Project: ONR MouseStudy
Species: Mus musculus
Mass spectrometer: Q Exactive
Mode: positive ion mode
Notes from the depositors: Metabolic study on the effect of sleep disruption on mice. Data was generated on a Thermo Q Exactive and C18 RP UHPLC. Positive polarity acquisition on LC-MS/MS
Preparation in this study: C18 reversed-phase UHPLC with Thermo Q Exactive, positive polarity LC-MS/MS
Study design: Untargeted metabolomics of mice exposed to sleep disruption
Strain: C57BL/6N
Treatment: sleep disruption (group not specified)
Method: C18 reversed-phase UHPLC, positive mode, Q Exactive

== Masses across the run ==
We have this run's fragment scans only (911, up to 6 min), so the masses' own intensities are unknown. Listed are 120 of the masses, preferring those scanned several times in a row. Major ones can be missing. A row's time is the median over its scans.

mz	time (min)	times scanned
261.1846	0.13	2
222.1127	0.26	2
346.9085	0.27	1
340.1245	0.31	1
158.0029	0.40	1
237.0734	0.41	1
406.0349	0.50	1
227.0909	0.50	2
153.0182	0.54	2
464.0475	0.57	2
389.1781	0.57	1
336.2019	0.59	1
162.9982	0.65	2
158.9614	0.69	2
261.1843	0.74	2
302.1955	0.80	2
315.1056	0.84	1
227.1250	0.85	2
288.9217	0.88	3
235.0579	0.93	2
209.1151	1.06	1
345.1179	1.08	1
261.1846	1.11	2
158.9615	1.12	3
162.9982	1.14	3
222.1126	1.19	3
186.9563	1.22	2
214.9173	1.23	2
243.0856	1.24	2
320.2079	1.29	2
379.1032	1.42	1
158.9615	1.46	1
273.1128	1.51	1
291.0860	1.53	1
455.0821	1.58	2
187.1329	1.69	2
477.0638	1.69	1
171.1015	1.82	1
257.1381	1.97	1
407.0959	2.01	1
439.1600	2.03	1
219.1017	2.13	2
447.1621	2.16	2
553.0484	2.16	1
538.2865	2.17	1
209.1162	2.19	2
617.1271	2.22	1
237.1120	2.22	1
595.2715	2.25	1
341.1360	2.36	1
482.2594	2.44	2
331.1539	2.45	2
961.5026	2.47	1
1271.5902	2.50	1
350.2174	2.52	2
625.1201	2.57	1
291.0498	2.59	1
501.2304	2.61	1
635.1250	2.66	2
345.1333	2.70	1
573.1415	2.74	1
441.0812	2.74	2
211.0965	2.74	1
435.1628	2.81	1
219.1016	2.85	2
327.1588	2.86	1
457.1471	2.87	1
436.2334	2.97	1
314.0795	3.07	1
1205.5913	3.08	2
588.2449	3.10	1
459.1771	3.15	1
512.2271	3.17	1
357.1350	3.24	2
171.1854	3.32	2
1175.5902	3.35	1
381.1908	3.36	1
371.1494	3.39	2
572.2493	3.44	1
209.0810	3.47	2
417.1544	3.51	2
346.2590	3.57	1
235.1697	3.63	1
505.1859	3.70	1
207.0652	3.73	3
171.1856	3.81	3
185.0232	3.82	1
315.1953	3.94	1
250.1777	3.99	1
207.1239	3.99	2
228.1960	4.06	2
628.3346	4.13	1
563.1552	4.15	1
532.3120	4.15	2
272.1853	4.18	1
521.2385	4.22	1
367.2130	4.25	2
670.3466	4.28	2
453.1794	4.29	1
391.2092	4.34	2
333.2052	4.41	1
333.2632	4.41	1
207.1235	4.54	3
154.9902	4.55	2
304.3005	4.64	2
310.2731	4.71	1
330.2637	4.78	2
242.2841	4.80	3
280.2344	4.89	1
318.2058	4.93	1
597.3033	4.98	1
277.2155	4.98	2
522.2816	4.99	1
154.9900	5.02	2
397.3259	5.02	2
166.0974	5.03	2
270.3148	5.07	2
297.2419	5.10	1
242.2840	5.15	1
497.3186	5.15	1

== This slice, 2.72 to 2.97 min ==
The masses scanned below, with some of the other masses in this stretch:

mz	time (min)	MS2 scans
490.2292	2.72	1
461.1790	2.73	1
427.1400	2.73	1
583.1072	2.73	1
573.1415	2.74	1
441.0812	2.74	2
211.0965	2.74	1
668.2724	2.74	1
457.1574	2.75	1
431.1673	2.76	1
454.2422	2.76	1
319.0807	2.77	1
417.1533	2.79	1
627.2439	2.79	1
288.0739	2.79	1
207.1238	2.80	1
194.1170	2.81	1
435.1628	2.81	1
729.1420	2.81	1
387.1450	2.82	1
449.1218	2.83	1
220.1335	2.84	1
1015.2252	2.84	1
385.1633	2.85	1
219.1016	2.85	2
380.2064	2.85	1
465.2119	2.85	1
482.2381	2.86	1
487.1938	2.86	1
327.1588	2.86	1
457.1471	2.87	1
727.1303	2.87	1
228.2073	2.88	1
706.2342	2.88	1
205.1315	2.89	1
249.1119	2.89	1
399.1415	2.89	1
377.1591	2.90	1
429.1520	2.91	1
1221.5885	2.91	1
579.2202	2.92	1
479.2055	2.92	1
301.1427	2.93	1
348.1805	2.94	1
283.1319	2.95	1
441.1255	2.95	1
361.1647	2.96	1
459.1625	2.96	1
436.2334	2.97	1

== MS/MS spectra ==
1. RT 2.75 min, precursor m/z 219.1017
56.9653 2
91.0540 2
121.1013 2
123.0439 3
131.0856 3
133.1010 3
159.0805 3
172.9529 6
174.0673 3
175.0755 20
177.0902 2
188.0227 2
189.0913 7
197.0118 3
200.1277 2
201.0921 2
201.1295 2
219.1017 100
Composition C13H15O3+; not identified further.
Peak assignments: 91.0540: C7H7+ | 121.1013: C9H13+ loss of C4H2O3 | 123.0439: C7H7O2+ loss of C6H8O | 131.0856: C10H11+ loss of C3H4O3 | 133.1010: C10H13+ loss of C3H2O3 | 159.0805: C11H11O+ loss of C2H4O2 | 174.0673: C11H10O2+• | 175.0755: C11H11O2+ loss of C2H4O | 177.0902: C11H13O2+ loss of C2H2O | 189.0913: C12H13O2+ loss of CH2O | 201.0921: C13H13O2+ loss of H2O | 219.1017: C13H15O3+ precursor

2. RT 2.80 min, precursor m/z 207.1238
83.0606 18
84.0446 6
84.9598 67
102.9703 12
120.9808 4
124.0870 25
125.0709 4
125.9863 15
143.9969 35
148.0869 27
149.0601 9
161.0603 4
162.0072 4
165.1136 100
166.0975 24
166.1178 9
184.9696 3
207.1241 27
Composition C10H15N4O+; not identified further.
Peak assignments: 83.0606: C4H7N2+ | 84.0446: C4H6NO+ | 124.0870: C6H10N3+ loss of C4H5NO | 148.0869: C8H10N3+ loss of C2H5NO | 165.1136: C8H13N4+ loss of C2H2O | 166.0975: C8H12N3O+ loss of C2H3N | 207.1241: C10H15N4O+ precursor

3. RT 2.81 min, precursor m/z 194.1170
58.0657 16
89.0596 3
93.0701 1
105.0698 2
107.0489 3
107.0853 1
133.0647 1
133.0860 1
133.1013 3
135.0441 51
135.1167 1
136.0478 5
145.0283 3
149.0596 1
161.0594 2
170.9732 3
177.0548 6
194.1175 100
Composition C11H16NO2+; not identified further.
Peak assignments: 58.0657: C3H8N+ | 107.0489: C7H7O+ loss of C4H9NO | 133.1013: C10H13+ loss of CH3NO2 | 135.0441: C8H7O2+ loss of C3H9N | 194.1175: C11H16NO2+ precursor
Possible structures for C11H16NO2 [M]+ (probability): (4-carboxyphenyl)methyl-trimethylazanium, C[N+](C)(C)Cc1ccc(C(=O)O)cc1, p=0.15 | not listed, p=0.85

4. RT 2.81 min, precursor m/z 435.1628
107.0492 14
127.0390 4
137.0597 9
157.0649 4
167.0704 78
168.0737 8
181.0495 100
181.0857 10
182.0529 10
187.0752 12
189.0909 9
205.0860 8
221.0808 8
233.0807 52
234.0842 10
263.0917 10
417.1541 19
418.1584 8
C22H27O9+; most likely C22H26O9 as [M+H]+. No structure assigned. Likely class: Furanoid lignans.
Peak assignments: 107.0492: C7H7O+ | 137.0597: C8H9O2+ | 167.0704: C9H11O3+ | 181.0495: C9H9O4+ | 181.0857: C10H13O3+ | 187.0752: C12H11O2+ | 189.0909: C12H13O2+ | 205.0860: C12H13O3+ | 221.0808: C12H13O4+ | 233.0807: C13H13O4+ | 263.0917: C14H15O5+ | 417.1541: C22H25O8+ loss of H2O
Possible structures for C22H26O9 [M+H]+ (probability): Ciwujiatone, COc1cc(C(=O)C2COC(c3cc(OC)c(O)c(OC)c3)C2CO)cc(OC)c1O, p=0.49 | not listed, p=0.51

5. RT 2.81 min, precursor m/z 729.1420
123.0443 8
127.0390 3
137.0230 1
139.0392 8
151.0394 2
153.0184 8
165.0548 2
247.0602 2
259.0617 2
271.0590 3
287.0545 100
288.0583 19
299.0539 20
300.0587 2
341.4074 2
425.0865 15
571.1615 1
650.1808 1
Ion formula probably C37H29O16+.
Peak assignments: 123.0443: C7H7O2+ | 139.0392: C7H7O3+ | 153.0184: C7H5O4+ | 287.0545: C15H11O6+ | 299.0539: C16H11O6+ | 425.0865: C22H17O9+

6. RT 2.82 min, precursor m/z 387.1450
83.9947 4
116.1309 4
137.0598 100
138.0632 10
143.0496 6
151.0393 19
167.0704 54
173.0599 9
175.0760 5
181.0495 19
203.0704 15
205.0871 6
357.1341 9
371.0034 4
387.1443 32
Composition C21H23O7+; not identified further.
Peak assignments: 137.0598: C8H9O2+ | 143.0496: C10H7O+ | 151.0393: C8H7O3+ | 167.0704: C9H11O3+ | 173.0599: C11H9O2+ | 175.0760: C11H11O2+ | 181.0495: C9H9O4+ | 203.0704: C12H11O3+ | 205.0871: C12H13O3+ | 357.1341: C20H21O6+ loss of CH2O | 387.1443: C21H23O7+ precursor

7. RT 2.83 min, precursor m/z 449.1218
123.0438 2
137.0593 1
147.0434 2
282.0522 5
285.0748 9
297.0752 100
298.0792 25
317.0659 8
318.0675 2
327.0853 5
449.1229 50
Ranked ion formulas (unconfirmed): C25H21O8+, score 0.57. Under C25H21O8+: fragment formulas: 327.0853 C18H15O6+, 317.0659 C16H13O7+, 297.0752 C17H13O5+, 285.0748 C16H13O5+. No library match.

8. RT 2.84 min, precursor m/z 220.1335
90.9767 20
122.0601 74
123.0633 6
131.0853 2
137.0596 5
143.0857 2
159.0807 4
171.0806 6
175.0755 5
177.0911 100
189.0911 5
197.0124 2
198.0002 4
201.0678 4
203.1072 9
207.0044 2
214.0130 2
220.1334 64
Composition C13H18NO2+; not identified further.
Peak assignments: 122.0601: C7H8NO+ loss of C6H10O | 137.0596: C8H9O2+ loss of C5H9N | 171.0806: C12H11O+ | 175.0755: C11H11O2+ loss of C2H7N | 177.0911: C11H13O2+ loss of C2H5N | 189.0911: C12H13O2+ loss of CH5N | 203.1072: C13H15O2+ loss of NH3 | 220.1334: C13H18NO2+ precursor
Possible structures for C13H17NO2 [M+H]+ (probability): CN1CCc2c(c(O)c(O)c3c2CCC3)C1, p=0.21 | CN1CCc2c(O)c(O)c3c(c2C1)CCC3, p=0.16 | not listed, p=0.63

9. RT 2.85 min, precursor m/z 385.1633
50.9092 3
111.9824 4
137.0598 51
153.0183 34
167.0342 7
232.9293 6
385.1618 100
C20H26NaO6+; most likely C20H26O6 as [M+Na]+. No structure assigned. Another ion of the same compound would help confirm this.
Peak assignments: 137.0598: C8H9O2+ | 153.0183: C7H5O4+ | 167.0342: C8H7O4+ | 385.1618: C20H26NaO6+ precursor

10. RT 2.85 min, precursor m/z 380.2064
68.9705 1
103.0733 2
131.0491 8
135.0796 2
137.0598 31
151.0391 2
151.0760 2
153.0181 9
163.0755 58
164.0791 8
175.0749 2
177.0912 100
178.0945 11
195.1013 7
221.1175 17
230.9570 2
Comes out with scan 9, and together they fit one molecule, C20H26O6, as [M+Na]+ there and [M+NH4]+ here. The ion is then C20H30NO6+.
Peak assignments: 131.0491: C9H7O+ | 137.0598: C8H9O2+ | 153.0181: C7H5O4+ | 163.0755: C10H11O2+ | 177.0912: C11H13O2+ | 195.1013: C11H15O3+ | 221.1175: C13H17O3+

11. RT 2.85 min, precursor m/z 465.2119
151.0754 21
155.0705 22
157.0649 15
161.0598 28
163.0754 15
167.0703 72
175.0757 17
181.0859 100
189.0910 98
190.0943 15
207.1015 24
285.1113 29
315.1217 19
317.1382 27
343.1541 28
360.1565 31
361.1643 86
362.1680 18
C24H33O9+; most likely C24H32O9 as [M+H]+. No structure assigned.
Peak assignments: 151.0754: C9H11O2+ | 155.0705: C8H11O3+ | 157.0649: C11H9O+ | 161.0598: C10H9O2+ | 163.0754: C10H11O2+ | 167.0703: C9H11O3+ | 175.0757: C11H11O2+ | 181.0859: C10H13O3+ | 189.0910: C12H13O2+ | 207.1015: C12H15O3+ | 285.1113: C17H17O4+ | 315.1217: C18H19O5+ | 317.1382: C18H21O5+ | 343.1541: C20H23O5+ | 360.1565: C20H24O6+• | 361.1643: C20H25O6+

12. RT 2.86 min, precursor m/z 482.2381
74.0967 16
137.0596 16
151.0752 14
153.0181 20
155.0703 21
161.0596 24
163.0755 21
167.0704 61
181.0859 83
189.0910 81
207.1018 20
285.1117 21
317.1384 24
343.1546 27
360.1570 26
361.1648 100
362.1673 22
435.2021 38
Comes out with scan 11, and the two masses fit one molecule, C24H32O9, as [M+H]+ there and [M+NH4]+ here. So this ion is probably C24H36NO9+.
Peak assignments: 137.0596: C8H9O2+ | 151.0752: C9H11O2+ | 153.0181: C7H5O4+ | 155.0703: C8H11O3+ | 161.0596: C10H9O2+ | 163.0755: C10H11O2+ | 167.0704: C9H11O3+ | 181.0859: C10H13O3+ | 189.0910: C12H13O2+ | 207.1018: C12H15O3+ | 317.1384: C18H21O5+ | 360.1570: C20H24O6+• | 361.1648: C20H25O6+ | 435.2021: C23H31O8+ loss of CH5NO
Possible structures for C24H32O9 [M+NH4]+ (probability): COc1cc(C2Oc3c(OC)cc(CCCO)cc3C2CO)cc(OC)c1OC(CO)CO, p=0.24 | not listed, p=0.76

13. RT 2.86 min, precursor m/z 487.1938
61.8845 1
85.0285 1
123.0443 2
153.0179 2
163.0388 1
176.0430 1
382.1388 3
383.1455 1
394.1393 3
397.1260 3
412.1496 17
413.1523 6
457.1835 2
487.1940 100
Comes out with scan 11, and the two masses fit one molecule, C24H32O9, as [M+H]+ there and [M+Na]+ here. The ion is then C24H32NaO9+.
Peak assignments: 123.0443: C7H7O2+ | 153.0179: C7H5O4+ | 163.0388: C9H7O3+ | 382.1388: C20H23NaO6+• | 383.1455: C20H24NaO6+ | 457.1835: C23H30NaO8+ loss of CH2O | 487.1940: C24H32NaO9+ precursor
Possible structures for C24H32O9 [M+Na]+ (probability): COc1cc(C2Oc3c(OC)cc(CCCO)cc3C2CO)cc(OC)c1OC(CO)CO, p=0.49 | COc1cc(CC=Cc2cc(OC)c(OCC(O)CO)c(OC)c2)ccc1OCC(O)CO, p=0.06 | COc1cc(C2Oc3c(OC)cc(CCCO)cc3C2CO)cc(CO)c1OC(CO)CO, p=0.04 | not listed, p=0.41

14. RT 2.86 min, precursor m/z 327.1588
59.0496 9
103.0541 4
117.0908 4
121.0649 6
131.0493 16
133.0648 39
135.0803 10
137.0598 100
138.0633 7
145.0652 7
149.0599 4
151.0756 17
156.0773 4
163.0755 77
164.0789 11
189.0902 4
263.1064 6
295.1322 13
Composition C20H23O4+; not identified further.
Peak assignments: 59.0496: C3H7O+ | 103.0541: C8H7+ | 121.0649: C8H9O+ | 131.0493: C9H7O+ | 133.0648: C9H9O+ | 135.0803: C9H11O+ | 137.0598: C8H9O2+ | 145.0652: C10H9O+ | 151.0756: C9H11O2+ | 163.0755: C10H11O2+ | 263.1064: C18H15O2+ | 295.1322: C19H19O3+ loss of CH4O

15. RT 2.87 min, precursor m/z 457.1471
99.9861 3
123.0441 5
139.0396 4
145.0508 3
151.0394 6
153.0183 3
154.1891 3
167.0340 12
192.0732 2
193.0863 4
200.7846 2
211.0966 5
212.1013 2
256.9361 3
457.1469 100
Appears at about the same time as scan 4, and together they fit one molecule, C22H26O9, as [M+H]+ there and [M+Na]+ here. Going by this scan only: Ion formula probably C24H25O9+. A better scan would help confirm this.
Peak assignments: 123.0441: C7H7O2+ | 139.0396: C7H7O3+ | 151.0394: C8H7O3+ | 153.0183: C7H5O4+ | 167.0340: C8H7O4+ | 193.0863: C11H13O3+ | 211.0966: C11H15O4+ | 457.1469: C24H25O9+ precursor

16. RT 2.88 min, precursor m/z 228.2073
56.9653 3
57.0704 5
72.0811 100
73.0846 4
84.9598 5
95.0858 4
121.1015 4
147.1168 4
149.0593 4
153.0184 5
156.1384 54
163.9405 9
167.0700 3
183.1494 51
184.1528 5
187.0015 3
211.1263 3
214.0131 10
Composition C12H26N3O+; not identified further.
Peak assignments: 57.0704: C4H9+ | 72.0811: C4H10N+ | 95.0858: C7H11+ | 156.1384: C9H18NO+ loss of C3H8N2 | 183.1494: C10H19N2O+ loss of C2H7N

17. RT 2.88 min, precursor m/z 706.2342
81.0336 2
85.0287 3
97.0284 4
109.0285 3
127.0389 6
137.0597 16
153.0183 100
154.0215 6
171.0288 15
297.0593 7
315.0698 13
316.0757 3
Ion formula probably C33H40NO16+.
Peak assignments: 127.0389: C6H7O3+ | 137.0597: C8H9O2+ | 153.0183: C7H5O4+ | 171.0288: C7H7O5+ | 297.0593: C13H13O8+ | 315.0698: C13H15O9+

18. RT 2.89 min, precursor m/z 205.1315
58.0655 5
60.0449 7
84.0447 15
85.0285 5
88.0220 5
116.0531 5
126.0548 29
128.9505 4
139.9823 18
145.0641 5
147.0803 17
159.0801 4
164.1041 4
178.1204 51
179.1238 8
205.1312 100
Ion formula probably C10H18N2NaO+.

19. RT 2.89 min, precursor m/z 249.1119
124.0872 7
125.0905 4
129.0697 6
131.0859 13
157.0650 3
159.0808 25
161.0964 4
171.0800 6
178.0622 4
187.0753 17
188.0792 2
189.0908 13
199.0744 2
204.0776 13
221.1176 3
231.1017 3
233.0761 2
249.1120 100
Level 3: related to the [M+H-H2O]+ ion of 1-[3-hydroxy-2-(2-hydroxypropan-2-yl)-2,3-dihydro-1-benzofuran-5-yl]ethanone, CC(=O)c1ccc2c(c1)C(O)C(C(C)(C)O)O2, with +CH2O (+30.0106 Da). (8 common, 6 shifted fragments) That gives C14H17O4+. The link is tentative.
Peak assignments: 129.0697: C10H9+ | 131.0859: C10H11+ | 157.0650: C11H9O+ loss of C3H8O3 | 159.0808: C11H11O+ loss of C3H6O3 | 161.0964: C11H13O+ loss of C3H4O3 | 171.0800: C12H11O+ loss of C2H6O3 | 187.0753: C12H11O2+ loss of C2H6O2 | 189.0908: C12H13O2+ loss of C2H4O2 | 199.0744: C13H11O2+ | 204.0776: C12H12O3+• | 231.1017: C14H15O3+ loss of H2O | 249.1120: C14H17O4+ precursor

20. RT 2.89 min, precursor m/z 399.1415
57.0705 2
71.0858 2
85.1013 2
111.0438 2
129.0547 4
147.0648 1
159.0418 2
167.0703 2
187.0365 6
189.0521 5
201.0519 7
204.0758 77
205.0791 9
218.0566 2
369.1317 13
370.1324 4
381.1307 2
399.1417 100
C20H24NaO7+; most likely C20H24O7 as [M+Na]+. No structure assigned.
Peak assignments: 129.0547: C6H9O3+ | 187.0365: C9H8NaO3+ | 189.0521: C9H10NaO3+ | 201.0519: C10H10NaO3+ | 204.0758: C10H13NaO3+• | 369.1317: C19H22NaO6+ loss of CH2O | 399.1417: C20H24NaO7+ precursor
Possible structures for C20H24O7 [M+Na]+ (probability): COc1cc(C(=O)C(CO)Oc2ccc(CCCO)cc2OC)ccc1O (in silico), p=0.21 | not listed, p=0.79

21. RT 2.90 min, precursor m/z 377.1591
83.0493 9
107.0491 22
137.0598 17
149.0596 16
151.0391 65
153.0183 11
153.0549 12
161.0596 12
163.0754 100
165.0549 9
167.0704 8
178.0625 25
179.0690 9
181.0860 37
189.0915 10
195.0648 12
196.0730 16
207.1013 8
Elutes with scan 20, and the two masses fit one molecule, C20H24O7, as [M+Na]+ there and [M+H]+ here. That would make the ion C20H25O7+.
Peak assignments: 83.0493: C5H7O+ | 107.0491: C7H7O+ | 137.0598: C8H9O2+ | 149.0596: C9H9O2+ | 151.0391: C8H7O3+ | 153.0183: C7H5O4+ | 153.0549: C8H9O3+ | 161.0596: C10H9O2+ | 163.0754: C10H11O2+ | 165.0549: C9H9O3+ | 167.0704: C9H11O3+ | 178.0625: C10H10O3+• | 181.0860: C10H13O3+ | 189.0915: C12H13O2+ | 195.0648: C10H11O4+ | 196.0730: C10H12O4+• | 207.1013: C12H15O3+
Possible structures for C20H24O7 [M+H]+ (probability): COc1cc(C(=O)C(CO)Oc2ccc(CCCO)cc2OC)ccc1O (in silico), p=0.14 | not listed, p=0.86

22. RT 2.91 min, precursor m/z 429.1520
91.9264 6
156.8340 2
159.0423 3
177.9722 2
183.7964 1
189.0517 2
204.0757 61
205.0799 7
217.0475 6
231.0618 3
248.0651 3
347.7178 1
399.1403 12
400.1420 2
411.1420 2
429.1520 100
[M+Na]+ of C21H26O8; best candidate, uncertain: COc1cc(CCCO)ccc1OC(CO)C(=O)c1cc(OC)c(O)c(OC)c1.
Peak assignments: 159.0423: C8H8NaO2+ | 204.0757: C10H13NaO3+• | 217.0475: C10H10NaO4+ | 231.0618: C11H12NaO4+ | 399.1403: C20H24NaO7+ loss of CH2O | 429.1520: C21H26NaO8+ precursor
Possible structures for C21H26O8 [M+Na]+ (probability): COc1cc(CCCO)ccc1OC(CO)C(=O)c1cc(OC)c(O)c(OC)c1, p=0.51 | not listed, p=0.49

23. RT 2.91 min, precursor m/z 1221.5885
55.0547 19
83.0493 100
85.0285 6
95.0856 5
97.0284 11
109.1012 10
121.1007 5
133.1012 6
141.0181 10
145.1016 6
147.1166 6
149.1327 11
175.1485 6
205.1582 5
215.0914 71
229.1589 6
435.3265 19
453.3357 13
Composition C58H93O27+; not identified further.
Peak assignments: 55.0547: C4H7+ | 83.0493: C5H7O+ | 85.0285: C4H5O2+ | 95.0856: C7H11+ | 97.0284: C5H5O2+ | 109.1012: C8H13+ | 121.1007: C9H13+ | 133.1012: C10H13+ | 141.0181: C6H5O4+ | 145.1016: C11H13+ | 147.1166: C11H15+ | 149.1327: C11H17+ | 175.1485: C13H19+ | 205.1582: C14H21O+ | 215.0914: C10H15O5+ | 229.1589: C16H21O+ | 435.3265: C30H43O2+ | 453.3357: C30H45O3+

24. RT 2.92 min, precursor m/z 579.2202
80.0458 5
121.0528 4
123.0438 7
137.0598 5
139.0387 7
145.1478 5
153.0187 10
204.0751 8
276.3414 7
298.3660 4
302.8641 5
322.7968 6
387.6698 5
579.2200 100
Ion formula probably C30H36NaO10+. A better scan would help confirm this.

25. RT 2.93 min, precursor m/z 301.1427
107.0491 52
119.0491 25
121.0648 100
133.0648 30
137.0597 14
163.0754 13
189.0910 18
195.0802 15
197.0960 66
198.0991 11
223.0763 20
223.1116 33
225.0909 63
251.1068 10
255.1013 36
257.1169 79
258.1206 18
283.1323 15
Composition C18H21O4+; not identified further.
Peak assignments: 107.0491: C7H7O+ | 119.0491: C8H7O+ | 121.0648: C8H9O+ | 133.0648: C9H9O+ | 137.0597: C8H9O2+ | 163.0754: C10H11O2+ | 189.0910: C12H13O2+ | 195.0802: C14H11O+ | 197.0960: C14H13O+ | 223.0763: C15H11O2+ | 223.1116: C16H15O+ loss of C2H6O3 | 225.0909: C15H13O2+ loss of C3H8O2 | 251.1068: C17H15O2+ | 255.1013: C16H15O3+ loss of C2H6O | 257.1169: C16H17O3+ loss of C2H4O | 283.1323: C18H19O3+ loss of H2O

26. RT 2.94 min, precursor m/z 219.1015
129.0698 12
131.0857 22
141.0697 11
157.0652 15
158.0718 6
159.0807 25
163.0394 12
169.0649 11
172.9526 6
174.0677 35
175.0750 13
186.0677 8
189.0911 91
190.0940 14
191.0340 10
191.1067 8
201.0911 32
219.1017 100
Composition C13H15O3+; not identified further.
Peak assignments: 129.0698: C10H9+ loss of C3H6O3 | 131.0857: C10H11+ loss of C3H4O3 | 141.0697: C11H9+ loss of C2H6O3 | 157.0652: C11H9O+ loss of C2H6O2 | 159.0807: C11H11O+ loss of C2H4O2 | 163.0394: C9H7O3+ loss of C4H8 | 169.0649: C12H9O+ | 174.0677: C11H10O2+• | 175.0750: C11H11O2+ loss of C2H4O | 189.0911: C12H13O2+ loss of CH2O | 191.1067: C12H15O2+ loss of CO | 201.0911: C13H13O2+ loss of H2O | 219.1017: C13H15O3+ precursor

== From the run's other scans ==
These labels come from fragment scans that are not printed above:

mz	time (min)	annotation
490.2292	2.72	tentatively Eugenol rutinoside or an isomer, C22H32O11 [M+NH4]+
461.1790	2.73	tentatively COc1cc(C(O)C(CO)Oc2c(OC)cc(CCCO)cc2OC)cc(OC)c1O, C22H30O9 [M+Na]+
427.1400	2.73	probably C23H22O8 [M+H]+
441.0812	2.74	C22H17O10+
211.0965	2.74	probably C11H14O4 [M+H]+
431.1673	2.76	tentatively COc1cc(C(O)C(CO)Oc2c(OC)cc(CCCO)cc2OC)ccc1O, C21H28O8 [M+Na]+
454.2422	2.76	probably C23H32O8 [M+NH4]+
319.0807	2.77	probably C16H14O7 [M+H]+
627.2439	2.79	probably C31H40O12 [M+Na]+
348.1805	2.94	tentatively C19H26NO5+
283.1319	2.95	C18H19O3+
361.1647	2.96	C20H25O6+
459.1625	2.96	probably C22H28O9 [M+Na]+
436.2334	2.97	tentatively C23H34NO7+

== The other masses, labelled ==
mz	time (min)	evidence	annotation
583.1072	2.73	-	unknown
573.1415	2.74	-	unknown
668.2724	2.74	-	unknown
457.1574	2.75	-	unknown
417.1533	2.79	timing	probably [M+H-H2O]+ of the molecule that gives 435.1628 (C22H26O9)
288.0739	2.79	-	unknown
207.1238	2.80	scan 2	C10H15N4O+
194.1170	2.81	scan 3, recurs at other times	C11H16NO2+ (perhaps background, or a peak's tail)
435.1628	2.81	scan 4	probably C22H26O9 [M+H]+
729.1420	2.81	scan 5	tentatively C37H29O16+
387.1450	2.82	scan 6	C21H23O7+
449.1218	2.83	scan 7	unknown
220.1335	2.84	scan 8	C13H18NO2+
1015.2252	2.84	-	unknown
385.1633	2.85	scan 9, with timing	probably [M+Na]+ of the molecule that gives 380.2064 (C20H26O6)
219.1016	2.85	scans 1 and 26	C13H15O3+
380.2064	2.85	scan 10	probably C20H26O6 [M+NH4]+
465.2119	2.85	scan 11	probably C24H32O9 [M+H]+
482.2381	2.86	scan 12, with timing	probably [M+NH4]+ of the molecule that gives 465.2119 (C24H32O9)
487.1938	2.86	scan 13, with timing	probably [M+Na]+ of the molecule that gives 465.2119 (C24H32O9)
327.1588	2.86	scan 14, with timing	probably [M+H-2H2O]+ of the molecule that gives 380.2064 (C20H26O6)
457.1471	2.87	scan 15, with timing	tentatively C24H25O9+, though it may just be [M+Na]+ of the molecule that gives 435.1628 (C22H26O9)
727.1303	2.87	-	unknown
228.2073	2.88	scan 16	C12H26N3O+
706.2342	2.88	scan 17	tentatively C33H40NO16+
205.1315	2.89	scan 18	tentatively C10H18N2NaO+
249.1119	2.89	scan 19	C14H17O4+
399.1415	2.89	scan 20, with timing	probably [M+Na]+ of the molecule that gives 377.1591 (C20H24O7)
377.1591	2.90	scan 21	probably C20H24O7 [M+H]+
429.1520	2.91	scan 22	tentatively COc1cc(CCCO)ccc1OC(CO)C(=O)c1cc(OC)c(O)c(OC)c1, C21H26O8 [M+Na]+
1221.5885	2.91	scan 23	C58H93O27+
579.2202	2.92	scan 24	tentatively C30H36NaO10+
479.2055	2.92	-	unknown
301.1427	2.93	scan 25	C18H21O4+
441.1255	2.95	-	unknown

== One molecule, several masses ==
- At 2.81 min, 2 masses probably come from one molecule, C22H26O9: 435.1628 [M+H]+ and 417.1533 [M+H-H2O]+.
- At 2.85 min, 3 masses probably come from one molecule, C20H26O6: 380.2064 [M+NH4]+, 385.1633 [M+Na]+ and 327.1588 [M+H-2H2O]+.
- At 2.85 min, 3 masses probably come from one molecule, C24H32O9: 465.2119 [M+H]+, 487.1938 [M+Na]+ and 482.2381 [M+NH4]+.
- At 2.90 min, 2 masses probably come from one molecule, C20H24O7: 377.1591 [M+H]+ and 399.1415 [M+Na]+.